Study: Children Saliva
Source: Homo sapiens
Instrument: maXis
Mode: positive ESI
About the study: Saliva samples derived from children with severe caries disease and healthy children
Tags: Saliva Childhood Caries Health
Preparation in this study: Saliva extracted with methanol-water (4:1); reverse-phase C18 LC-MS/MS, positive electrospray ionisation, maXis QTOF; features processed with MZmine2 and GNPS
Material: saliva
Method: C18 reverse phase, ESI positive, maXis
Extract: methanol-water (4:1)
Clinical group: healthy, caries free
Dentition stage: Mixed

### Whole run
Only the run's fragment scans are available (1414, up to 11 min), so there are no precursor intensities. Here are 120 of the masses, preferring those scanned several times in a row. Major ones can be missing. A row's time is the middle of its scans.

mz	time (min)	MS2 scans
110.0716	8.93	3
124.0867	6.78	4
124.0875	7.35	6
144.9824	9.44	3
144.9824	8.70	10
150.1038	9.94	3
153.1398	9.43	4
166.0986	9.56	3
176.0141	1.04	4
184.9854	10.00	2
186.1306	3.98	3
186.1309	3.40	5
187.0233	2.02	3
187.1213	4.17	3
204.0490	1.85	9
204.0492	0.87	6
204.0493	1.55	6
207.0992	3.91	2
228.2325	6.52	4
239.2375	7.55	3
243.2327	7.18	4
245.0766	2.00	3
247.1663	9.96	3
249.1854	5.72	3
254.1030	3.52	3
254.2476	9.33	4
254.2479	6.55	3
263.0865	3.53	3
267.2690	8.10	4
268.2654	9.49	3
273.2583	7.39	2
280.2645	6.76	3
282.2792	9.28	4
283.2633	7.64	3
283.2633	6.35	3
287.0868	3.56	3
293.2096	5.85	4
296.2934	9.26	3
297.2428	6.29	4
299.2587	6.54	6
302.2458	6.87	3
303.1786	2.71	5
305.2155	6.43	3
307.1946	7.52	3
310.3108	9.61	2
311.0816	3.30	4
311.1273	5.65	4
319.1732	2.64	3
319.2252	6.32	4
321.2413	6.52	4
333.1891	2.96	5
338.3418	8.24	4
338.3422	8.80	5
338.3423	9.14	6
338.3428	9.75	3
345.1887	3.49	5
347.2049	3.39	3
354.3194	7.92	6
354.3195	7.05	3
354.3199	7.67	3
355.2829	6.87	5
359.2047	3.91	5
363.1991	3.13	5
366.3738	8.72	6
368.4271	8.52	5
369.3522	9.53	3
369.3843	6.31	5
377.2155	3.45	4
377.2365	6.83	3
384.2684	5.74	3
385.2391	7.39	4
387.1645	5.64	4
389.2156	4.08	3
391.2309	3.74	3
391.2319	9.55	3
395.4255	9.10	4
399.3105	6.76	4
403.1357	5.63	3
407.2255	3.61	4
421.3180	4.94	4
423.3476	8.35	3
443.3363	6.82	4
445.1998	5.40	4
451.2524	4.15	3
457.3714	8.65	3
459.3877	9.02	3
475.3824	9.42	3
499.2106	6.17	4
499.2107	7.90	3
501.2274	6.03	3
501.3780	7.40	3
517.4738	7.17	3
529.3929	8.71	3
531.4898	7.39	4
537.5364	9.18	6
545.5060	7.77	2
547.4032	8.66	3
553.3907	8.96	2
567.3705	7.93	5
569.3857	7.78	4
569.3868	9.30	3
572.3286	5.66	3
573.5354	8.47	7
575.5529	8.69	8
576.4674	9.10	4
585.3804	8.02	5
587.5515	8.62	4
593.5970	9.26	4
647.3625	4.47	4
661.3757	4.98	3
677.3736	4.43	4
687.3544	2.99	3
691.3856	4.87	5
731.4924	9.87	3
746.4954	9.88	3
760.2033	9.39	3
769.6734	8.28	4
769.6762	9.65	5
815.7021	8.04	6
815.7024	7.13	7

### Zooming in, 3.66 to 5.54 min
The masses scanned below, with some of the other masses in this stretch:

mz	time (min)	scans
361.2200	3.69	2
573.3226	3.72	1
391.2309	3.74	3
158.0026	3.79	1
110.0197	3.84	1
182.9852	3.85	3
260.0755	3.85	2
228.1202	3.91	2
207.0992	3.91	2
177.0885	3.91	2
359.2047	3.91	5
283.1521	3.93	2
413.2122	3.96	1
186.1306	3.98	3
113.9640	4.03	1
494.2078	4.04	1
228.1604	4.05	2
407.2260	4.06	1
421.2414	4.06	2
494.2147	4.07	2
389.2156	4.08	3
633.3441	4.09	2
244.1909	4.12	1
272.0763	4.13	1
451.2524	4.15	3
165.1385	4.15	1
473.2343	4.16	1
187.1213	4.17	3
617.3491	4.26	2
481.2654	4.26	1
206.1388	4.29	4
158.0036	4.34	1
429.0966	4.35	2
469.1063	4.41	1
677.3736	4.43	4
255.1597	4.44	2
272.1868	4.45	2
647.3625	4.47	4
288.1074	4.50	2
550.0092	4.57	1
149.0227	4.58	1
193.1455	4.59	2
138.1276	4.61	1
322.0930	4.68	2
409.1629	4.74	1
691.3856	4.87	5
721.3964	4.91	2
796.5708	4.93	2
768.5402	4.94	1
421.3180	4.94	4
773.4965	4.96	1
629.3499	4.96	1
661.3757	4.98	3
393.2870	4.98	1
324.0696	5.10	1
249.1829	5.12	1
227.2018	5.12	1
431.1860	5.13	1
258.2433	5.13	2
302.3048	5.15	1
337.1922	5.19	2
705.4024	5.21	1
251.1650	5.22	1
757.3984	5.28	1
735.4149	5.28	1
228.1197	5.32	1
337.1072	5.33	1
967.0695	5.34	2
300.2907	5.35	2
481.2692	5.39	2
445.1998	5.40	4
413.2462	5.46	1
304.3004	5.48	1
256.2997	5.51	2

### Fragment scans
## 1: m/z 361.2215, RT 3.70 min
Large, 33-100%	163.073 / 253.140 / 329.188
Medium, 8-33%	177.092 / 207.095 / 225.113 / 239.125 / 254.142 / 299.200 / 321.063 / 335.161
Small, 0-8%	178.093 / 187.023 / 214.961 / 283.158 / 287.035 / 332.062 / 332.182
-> Ion C14H29N6O5+, likely [M+H]+ of C14H28N6O5; structure open. A better scan would help confirm this.
Chance of each structure for C14H28N6O5 [M+H]+: CCN(COC)c1nc(N(CO)COC)nc(N(COC)COC)n1 (0.07); COCN(COC)c1nc(N(C)CCO)nc(N(COC)COC)n1 (0.03); COCN(C)c1nc(N(CCO)COC)nc(N(COC)COC)n1 (0.03); COCN(C)c1nc(N(CCO)COC)nc(N(CCO)COC)n1 (0.03); not listed (0.84)
Fragment ions: 163.073 C6H7N6+; 239.125 C11H17N3O3+•; 253.140 C12H19N3O3+•

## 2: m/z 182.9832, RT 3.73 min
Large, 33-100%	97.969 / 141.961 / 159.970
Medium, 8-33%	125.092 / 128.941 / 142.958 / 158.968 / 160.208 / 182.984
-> Reads as inorganic or metal-containing ion.

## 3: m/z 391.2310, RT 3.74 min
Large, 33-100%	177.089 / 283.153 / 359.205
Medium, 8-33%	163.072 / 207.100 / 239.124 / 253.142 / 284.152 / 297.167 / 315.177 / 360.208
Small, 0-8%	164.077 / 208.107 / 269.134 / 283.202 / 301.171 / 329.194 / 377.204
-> [M+H]+ of C15H30N6O6. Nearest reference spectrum Hexa(methoxymethyl)melamine, C(OC)N(COC)c1nc(N(COC)COC)nc(N(COC)COC)n1; the fit is partial, so an isomer is as likely.
Fragment ions: 177.089 C7H9N6+; 283.153 C13H21N3O4+•; 315.177 C12H23N6O4+; 329.194 C13H25N6O4+; 359.205 C14H27N6O5+

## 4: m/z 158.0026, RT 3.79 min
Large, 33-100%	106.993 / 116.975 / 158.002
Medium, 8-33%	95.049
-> Reads as inorganic or metal-containing ion. A better scan would help confirm this.

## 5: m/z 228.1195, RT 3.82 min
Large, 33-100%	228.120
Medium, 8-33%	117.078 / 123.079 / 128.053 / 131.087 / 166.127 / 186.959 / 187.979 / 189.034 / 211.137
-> Tentative composition C9H19NNaO4+. This ion alone may not settle the call.

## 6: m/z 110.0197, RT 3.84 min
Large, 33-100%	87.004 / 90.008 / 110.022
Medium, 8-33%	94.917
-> Reads as inorganic or metal-containing ion. A better scan would help confirm this.

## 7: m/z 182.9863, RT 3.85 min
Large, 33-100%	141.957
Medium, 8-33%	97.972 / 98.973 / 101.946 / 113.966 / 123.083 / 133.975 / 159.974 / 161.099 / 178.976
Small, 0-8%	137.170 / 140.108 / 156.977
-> Reads as inorganic or metal-containing ion. A better scan would help confirm this.

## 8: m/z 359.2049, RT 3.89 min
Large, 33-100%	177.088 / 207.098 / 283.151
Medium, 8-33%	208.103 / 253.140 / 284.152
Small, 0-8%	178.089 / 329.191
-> Composition C14H27N6O5+; not identified further.
Fragment ions: 207.098 C7H15N2O5+; 253.140 C10H17N6O2+; 283.151 C11H19N6O3+; 329.191 C13H25N6O4+

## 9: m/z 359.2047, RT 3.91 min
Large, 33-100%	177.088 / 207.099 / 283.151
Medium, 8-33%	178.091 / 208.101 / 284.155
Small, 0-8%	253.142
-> Composition C14H27N6O5+; not identified further.
Fragment ions: 177.088 C7H9N6+; 207.099 C7H15N2O5+; 253.142 C10H17N6O2+; 283.151 C11H19N6O3+

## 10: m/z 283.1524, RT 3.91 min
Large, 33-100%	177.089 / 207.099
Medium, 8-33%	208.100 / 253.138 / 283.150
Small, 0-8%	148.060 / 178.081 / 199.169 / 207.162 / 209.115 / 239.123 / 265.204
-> Tentative composition C11H19N6O3+. Possibly formed in the source.
Fragment ions: 177.089 C9H11N3O+•; 207.099 C8H11N6O+; 283.150 C11H19N6O3+ precursor

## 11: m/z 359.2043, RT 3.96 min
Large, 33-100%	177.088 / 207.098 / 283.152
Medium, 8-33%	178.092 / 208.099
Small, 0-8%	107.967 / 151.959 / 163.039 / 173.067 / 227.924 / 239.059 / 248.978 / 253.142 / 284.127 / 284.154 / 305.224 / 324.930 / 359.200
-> Composition C14H27N6O5+; not identified further. Class: Organonitrogen compounds.
Fragment ions: 177.088 C7H9N6+; 207.098 C7H15N2O5+; 359.200 C14H27N6O5+ precursor

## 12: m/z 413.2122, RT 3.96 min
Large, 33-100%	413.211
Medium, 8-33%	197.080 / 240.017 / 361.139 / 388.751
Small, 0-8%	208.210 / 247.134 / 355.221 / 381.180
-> Tentative composition C15H30N6NaO6+. This ion alone may not settle the call.

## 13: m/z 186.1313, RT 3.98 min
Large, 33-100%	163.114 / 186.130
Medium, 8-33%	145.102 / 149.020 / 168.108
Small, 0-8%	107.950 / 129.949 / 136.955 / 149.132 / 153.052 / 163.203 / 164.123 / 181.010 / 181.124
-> No confident formula. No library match.

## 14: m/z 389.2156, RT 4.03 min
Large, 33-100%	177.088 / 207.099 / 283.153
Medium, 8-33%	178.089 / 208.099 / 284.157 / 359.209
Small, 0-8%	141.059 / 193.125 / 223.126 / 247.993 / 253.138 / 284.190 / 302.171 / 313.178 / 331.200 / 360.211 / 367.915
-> Ion C15H29N6O6+, likely [M+H]+ of C15H28N6O6; structure open.
Chance of each structure for C15H28N6O6 [M+H]+: COCN(COC)c1nc(N(COC)COC)nc(N2COC(C)OC2)n1 (0.10); COCN(COC)c1nc(N(COC)COC)nc(N(COC)C(C)=O)n1 (in silico) (0.03); not listed (0.87)
Fragment ions: 331.200 C14H27N4O5+

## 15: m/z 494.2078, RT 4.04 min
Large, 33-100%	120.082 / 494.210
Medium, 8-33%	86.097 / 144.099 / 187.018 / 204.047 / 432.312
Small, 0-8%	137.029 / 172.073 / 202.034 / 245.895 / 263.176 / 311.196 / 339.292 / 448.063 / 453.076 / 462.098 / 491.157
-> Fragments with one fitting formula: 120.082 C8H10N+, 86.097 C5H12N+. Commonly read as 120.082 (phenylalanine immonium), 86.097 (leucine or isoleucine immonium), though other structures fit. No confident formula. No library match.

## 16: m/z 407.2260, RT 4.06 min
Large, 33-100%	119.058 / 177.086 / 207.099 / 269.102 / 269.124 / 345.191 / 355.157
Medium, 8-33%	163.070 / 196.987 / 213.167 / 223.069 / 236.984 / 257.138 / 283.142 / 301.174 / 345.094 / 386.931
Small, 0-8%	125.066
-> Ion C15H31N6O7+, likely [M+H]+ of C15H30N6O7; structure open. A better scan would help confirm this.
Chance of each structure for C15H30N6O7 [M+H]+: COCOCN(COC)c1nc(N(CO)COC)nc(N(COC)COC)n1 (0.31); not listed (0.69)
Fragment ions: 177.086 C6H13N2O4+; 207.099 C8H11N6O+

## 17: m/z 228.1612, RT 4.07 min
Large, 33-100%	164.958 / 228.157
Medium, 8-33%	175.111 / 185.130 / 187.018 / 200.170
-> Tentative composition C12H22NO3+. A better scan would help confirm this.

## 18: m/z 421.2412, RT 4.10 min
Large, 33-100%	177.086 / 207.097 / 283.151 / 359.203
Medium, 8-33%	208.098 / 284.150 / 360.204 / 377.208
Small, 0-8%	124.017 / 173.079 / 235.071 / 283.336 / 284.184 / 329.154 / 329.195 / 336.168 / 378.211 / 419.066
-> Likely COCOCN(COC)c1nc(N(COC)COC)nc(N(COC)COC)n1 (C16H32N6O7, [M+H]+). Class: Organonitrogen compounds.
Chance of each structure for C16H32N6O7 [M+H]+: COCOCN(COC)c1nc(N(COC)COC)nc(N(COC)COC)n1 (0.72); not listed (0.28)
Fragment ions: 177.086 C6H13N2O4+; 207.097 C7H15N2O5+; 283.151 C10H23N2O7+; 359.203 C14H27N6O5+ (piece *CN(COC)c1nc(N(COC)COC)nc(N(COC)COC)n1)

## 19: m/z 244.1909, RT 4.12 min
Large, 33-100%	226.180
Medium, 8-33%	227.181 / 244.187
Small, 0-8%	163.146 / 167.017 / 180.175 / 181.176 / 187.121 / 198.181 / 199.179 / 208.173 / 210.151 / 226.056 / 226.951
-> Ion C13H26NO3+, likely [M+H]+ of C13H25NO3; structure open. A better scan would help confirm this.
Fragment ions: 180.175 C12H22N+; 226.180 C13H24NO2+

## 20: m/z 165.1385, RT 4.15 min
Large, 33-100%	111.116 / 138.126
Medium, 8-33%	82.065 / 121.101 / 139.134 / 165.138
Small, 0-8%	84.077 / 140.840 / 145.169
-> Ion C10H17N2+, likely [M+H]+ of C10H16N2; structure open.
Fragment ions: 82.065 C5H8N+; 111.116 C8H15+; 121.101 C9H13+; 165.138 C10H17N2+ precursor

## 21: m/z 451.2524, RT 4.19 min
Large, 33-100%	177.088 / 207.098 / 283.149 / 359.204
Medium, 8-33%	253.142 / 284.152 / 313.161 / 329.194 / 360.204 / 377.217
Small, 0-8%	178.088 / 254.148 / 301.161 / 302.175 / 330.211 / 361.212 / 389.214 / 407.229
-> Tentative composition C17H35N6O8+.
Chance of each structure for C17H34N6O8 [M+H]+: COCOCN(COC)c1nc(N(COC)COC)nc(N(COC)COCOC)n1 (0.17); not listed (0.83)
Fragment ions: 283.149 C10H23N2O7+; 313.161 C11H25N2O8+; 359.204 C14H27N6O5+; 377.217 C14H29N6O6+

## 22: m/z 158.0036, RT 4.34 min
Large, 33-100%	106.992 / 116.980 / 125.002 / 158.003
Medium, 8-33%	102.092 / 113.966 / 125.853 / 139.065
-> Reads as inorganic or metal-containing ion. A better scan would help confirm this.

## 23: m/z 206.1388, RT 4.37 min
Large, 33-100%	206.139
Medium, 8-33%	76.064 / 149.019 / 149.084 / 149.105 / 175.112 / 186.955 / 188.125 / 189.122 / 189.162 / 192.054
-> Tentative composition C9H20NO4+. A better scan would help confirm this.

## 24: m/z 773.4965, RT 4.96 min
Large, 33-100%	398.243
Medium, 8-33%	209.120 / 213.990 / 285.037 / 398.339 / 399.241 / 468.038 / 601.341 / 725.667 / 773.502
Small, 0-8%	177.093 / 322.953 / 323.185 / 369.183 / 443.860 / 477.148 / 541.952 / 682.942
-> Tentative composition C42H66N6NaO6+. This ion alone may not settle the call.
Fragment ions: 477.148 C21H22N6NaO6+; 601.341 C35H48NNaO6+•; 773.502 C42H66N6NaO6+ precursor

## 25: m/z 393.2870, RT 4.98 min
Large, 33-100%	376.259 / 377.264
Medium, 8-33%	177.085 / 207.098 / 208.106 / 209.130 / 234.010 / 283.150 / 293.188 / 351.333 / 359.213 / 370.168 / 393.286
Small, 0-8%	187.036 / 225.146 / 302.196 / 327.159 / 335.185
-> Composition C21H37N4O3+; not identified further. A better scan would help confirm this.

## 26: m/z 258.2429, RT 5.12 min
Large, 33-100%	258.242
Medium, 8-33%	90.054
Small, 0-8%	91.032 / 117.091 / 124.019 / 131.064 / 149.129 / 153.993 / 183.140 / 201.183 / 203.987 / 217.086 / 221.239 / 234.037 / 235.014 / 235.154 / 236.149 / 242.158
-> Tentative composition C15H32NO2+.

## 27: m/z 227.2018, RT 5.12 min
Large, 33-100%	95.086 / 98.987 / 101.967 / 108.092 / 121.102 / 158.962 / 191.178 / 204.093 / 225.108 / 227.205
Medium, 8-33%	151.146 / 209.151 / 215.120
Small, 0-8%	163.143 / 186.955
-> Fragments with one fitting formula: 95.086 C7H11+. No confident formula. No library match.

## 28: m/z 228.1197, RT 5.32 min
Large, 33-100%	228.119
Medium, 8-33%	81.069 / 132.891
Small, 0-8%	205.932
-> Tentative composition C9H19NNaO4+. This ion alone may not settle the call.

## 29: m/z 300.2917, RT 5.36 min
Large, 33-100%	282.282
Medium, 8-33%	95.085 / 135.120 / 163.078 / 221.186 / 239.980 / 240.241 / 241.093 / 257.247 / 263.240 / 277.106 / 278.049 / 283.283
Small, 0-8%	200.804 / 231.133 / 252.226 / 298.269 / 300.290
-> Tentative composition C18H38NO2+.

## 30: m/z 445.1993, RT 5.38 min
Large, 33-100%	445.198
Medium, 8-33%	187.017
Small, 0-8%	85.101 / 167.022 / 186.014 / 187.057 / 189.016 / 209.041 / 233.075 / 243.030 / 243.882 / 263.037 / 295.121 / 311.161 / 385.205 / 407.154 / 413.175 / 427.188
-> Neutral losses: H2O to 427.188. Fragments with one fitting formula: 85.101 C6H13+. No confident formula. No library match.

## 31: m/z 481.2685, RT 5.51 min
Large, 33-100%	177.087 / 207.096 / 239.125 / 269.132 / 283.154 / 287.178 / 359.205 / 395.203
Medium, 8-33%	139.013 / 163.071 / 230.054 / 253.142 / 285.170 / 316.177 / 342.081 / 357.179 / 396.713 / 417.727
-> Fragments with one fitting formula: 139.013 C5H3N2O3+. No confident formula. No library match.

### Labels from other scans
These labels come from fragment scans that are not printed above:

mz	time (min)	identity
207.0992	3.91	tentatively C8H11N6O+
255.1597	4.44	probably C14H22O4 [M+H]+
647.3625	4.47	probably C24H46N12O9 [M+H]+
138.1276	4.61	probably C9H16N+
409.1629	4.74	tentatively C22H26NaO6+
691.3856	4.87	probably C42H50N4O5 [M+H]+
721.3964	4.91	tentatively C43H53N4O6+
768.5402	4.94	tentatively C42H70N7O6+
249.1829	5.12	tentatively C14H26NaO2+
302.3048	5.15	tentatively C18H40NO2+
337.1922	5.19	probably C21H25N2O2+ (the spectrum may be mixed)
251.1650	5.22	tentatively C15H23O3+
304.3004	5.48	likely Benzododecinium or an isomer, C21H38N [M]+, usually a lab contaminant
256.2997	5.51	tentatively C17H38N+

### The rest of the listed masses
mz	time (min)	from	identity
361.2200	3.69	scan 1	probably C14H28N6O5 [M+H]+
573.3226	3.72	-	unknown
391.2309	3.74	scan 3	tentatively Hexa(methoxymethyl)melamine or an isomer, C15H30N6O6 [M+H]+, usually a lab contaminant
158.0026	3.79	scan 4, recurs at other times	probably an inorganic or metal-containing ion (perhaps background, or a peak's tail)
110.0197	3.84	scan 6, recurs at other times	probably an inorganic or metal-containing ion (perhaps background, or a peak's tail)
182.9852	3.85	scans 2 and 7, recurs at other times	probably an inorganic or metal-containing ion (perhaps background, or a peak's tail)
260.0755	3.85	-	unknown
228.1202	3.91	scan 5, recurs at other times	tentatively C9H19NNaO4+ (perhaps background, or a peak's tail)
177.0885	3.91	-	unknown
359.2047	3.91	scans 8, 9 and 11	C14H27N6O5+
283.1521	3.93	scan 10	tentatively C11H19N6O3+
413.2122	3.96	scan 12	tentatively C15H30N6NaO6+
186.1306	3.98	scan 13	unknown
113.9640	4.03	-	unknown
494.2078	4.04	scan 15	unknown
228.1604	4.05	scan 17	tentatively C12H22NO3+
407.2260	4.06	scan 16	probably C15H30N6O7 [M+H]+
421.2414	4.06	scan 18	likely COCOCN(COC)c1nc(N(COC)COC)nc(N(COC)COC)n1, C16H32N6O7 [M+H]+, usually a lab contaminant
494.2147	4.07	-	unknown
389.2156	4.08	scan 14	probably C15H28N6O6 [M+H]+
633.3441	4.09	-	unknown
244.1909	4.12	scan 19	probably C13H25NO3 [M+H]+
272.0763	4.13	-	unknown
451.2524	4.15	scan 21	tentatively C17H35N6O8+
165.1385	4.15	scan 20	probably C10H16N2 [M+H]+
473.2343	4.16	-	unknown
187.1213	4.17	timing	probably [M+Na]+ of the molecule that gives 165.1385 (C10H16N2)
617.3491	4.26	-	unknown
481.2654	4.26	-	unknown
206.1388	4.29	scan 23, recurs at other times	tentatively C9H20NO4+ (perhaps background, or a peak's tail)
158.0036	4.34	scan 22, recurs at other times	probably an inorganic or metal-containing ion (perhaps background, or a peak's tail)
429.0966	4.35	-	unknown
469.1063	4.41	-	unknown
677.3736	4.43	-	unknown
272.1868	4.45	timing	probably [M+NH4]+ of the molecule that gives 255.1597 (C14H22O4)
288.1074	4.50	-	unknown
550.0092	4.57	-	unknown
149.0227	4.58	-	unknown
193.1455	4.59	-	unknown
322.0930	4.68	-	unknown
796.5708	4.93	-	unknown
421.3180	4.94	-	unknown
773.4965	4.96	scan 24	tentatively C42H66N6NaO6+
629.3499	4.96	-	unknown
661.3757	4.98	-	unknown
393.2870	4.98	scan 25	probably C21H37N4O3+
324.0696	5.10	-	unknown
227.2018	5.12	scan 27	unknown
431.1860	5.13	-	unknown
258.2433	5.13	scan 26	tentatively C15H32NO2+
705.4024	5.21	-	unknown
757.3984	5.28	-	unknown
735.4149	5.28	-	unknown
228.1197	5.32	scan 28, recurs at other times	tentatively C9H19NNaO4+ (perhaps background, or a peak's tail)
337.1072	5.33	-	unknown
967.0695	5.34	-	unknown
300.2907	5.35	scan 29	tentatively C18H38NO2+
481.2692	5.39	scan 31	unknown
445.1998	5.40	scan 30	unknown
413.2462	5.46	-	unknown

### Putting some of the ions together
- At 4.15 min, 2 masses probably come from one molecule, C10H16N2: 165.1385 [M+H]+ and 187.1213 [M+Na]+.
- At 4.44 min, 2 masses probably come from one molecule, C14H22O4: 255.1597 [M+H]+ and 272.1868 [M+NH4]+.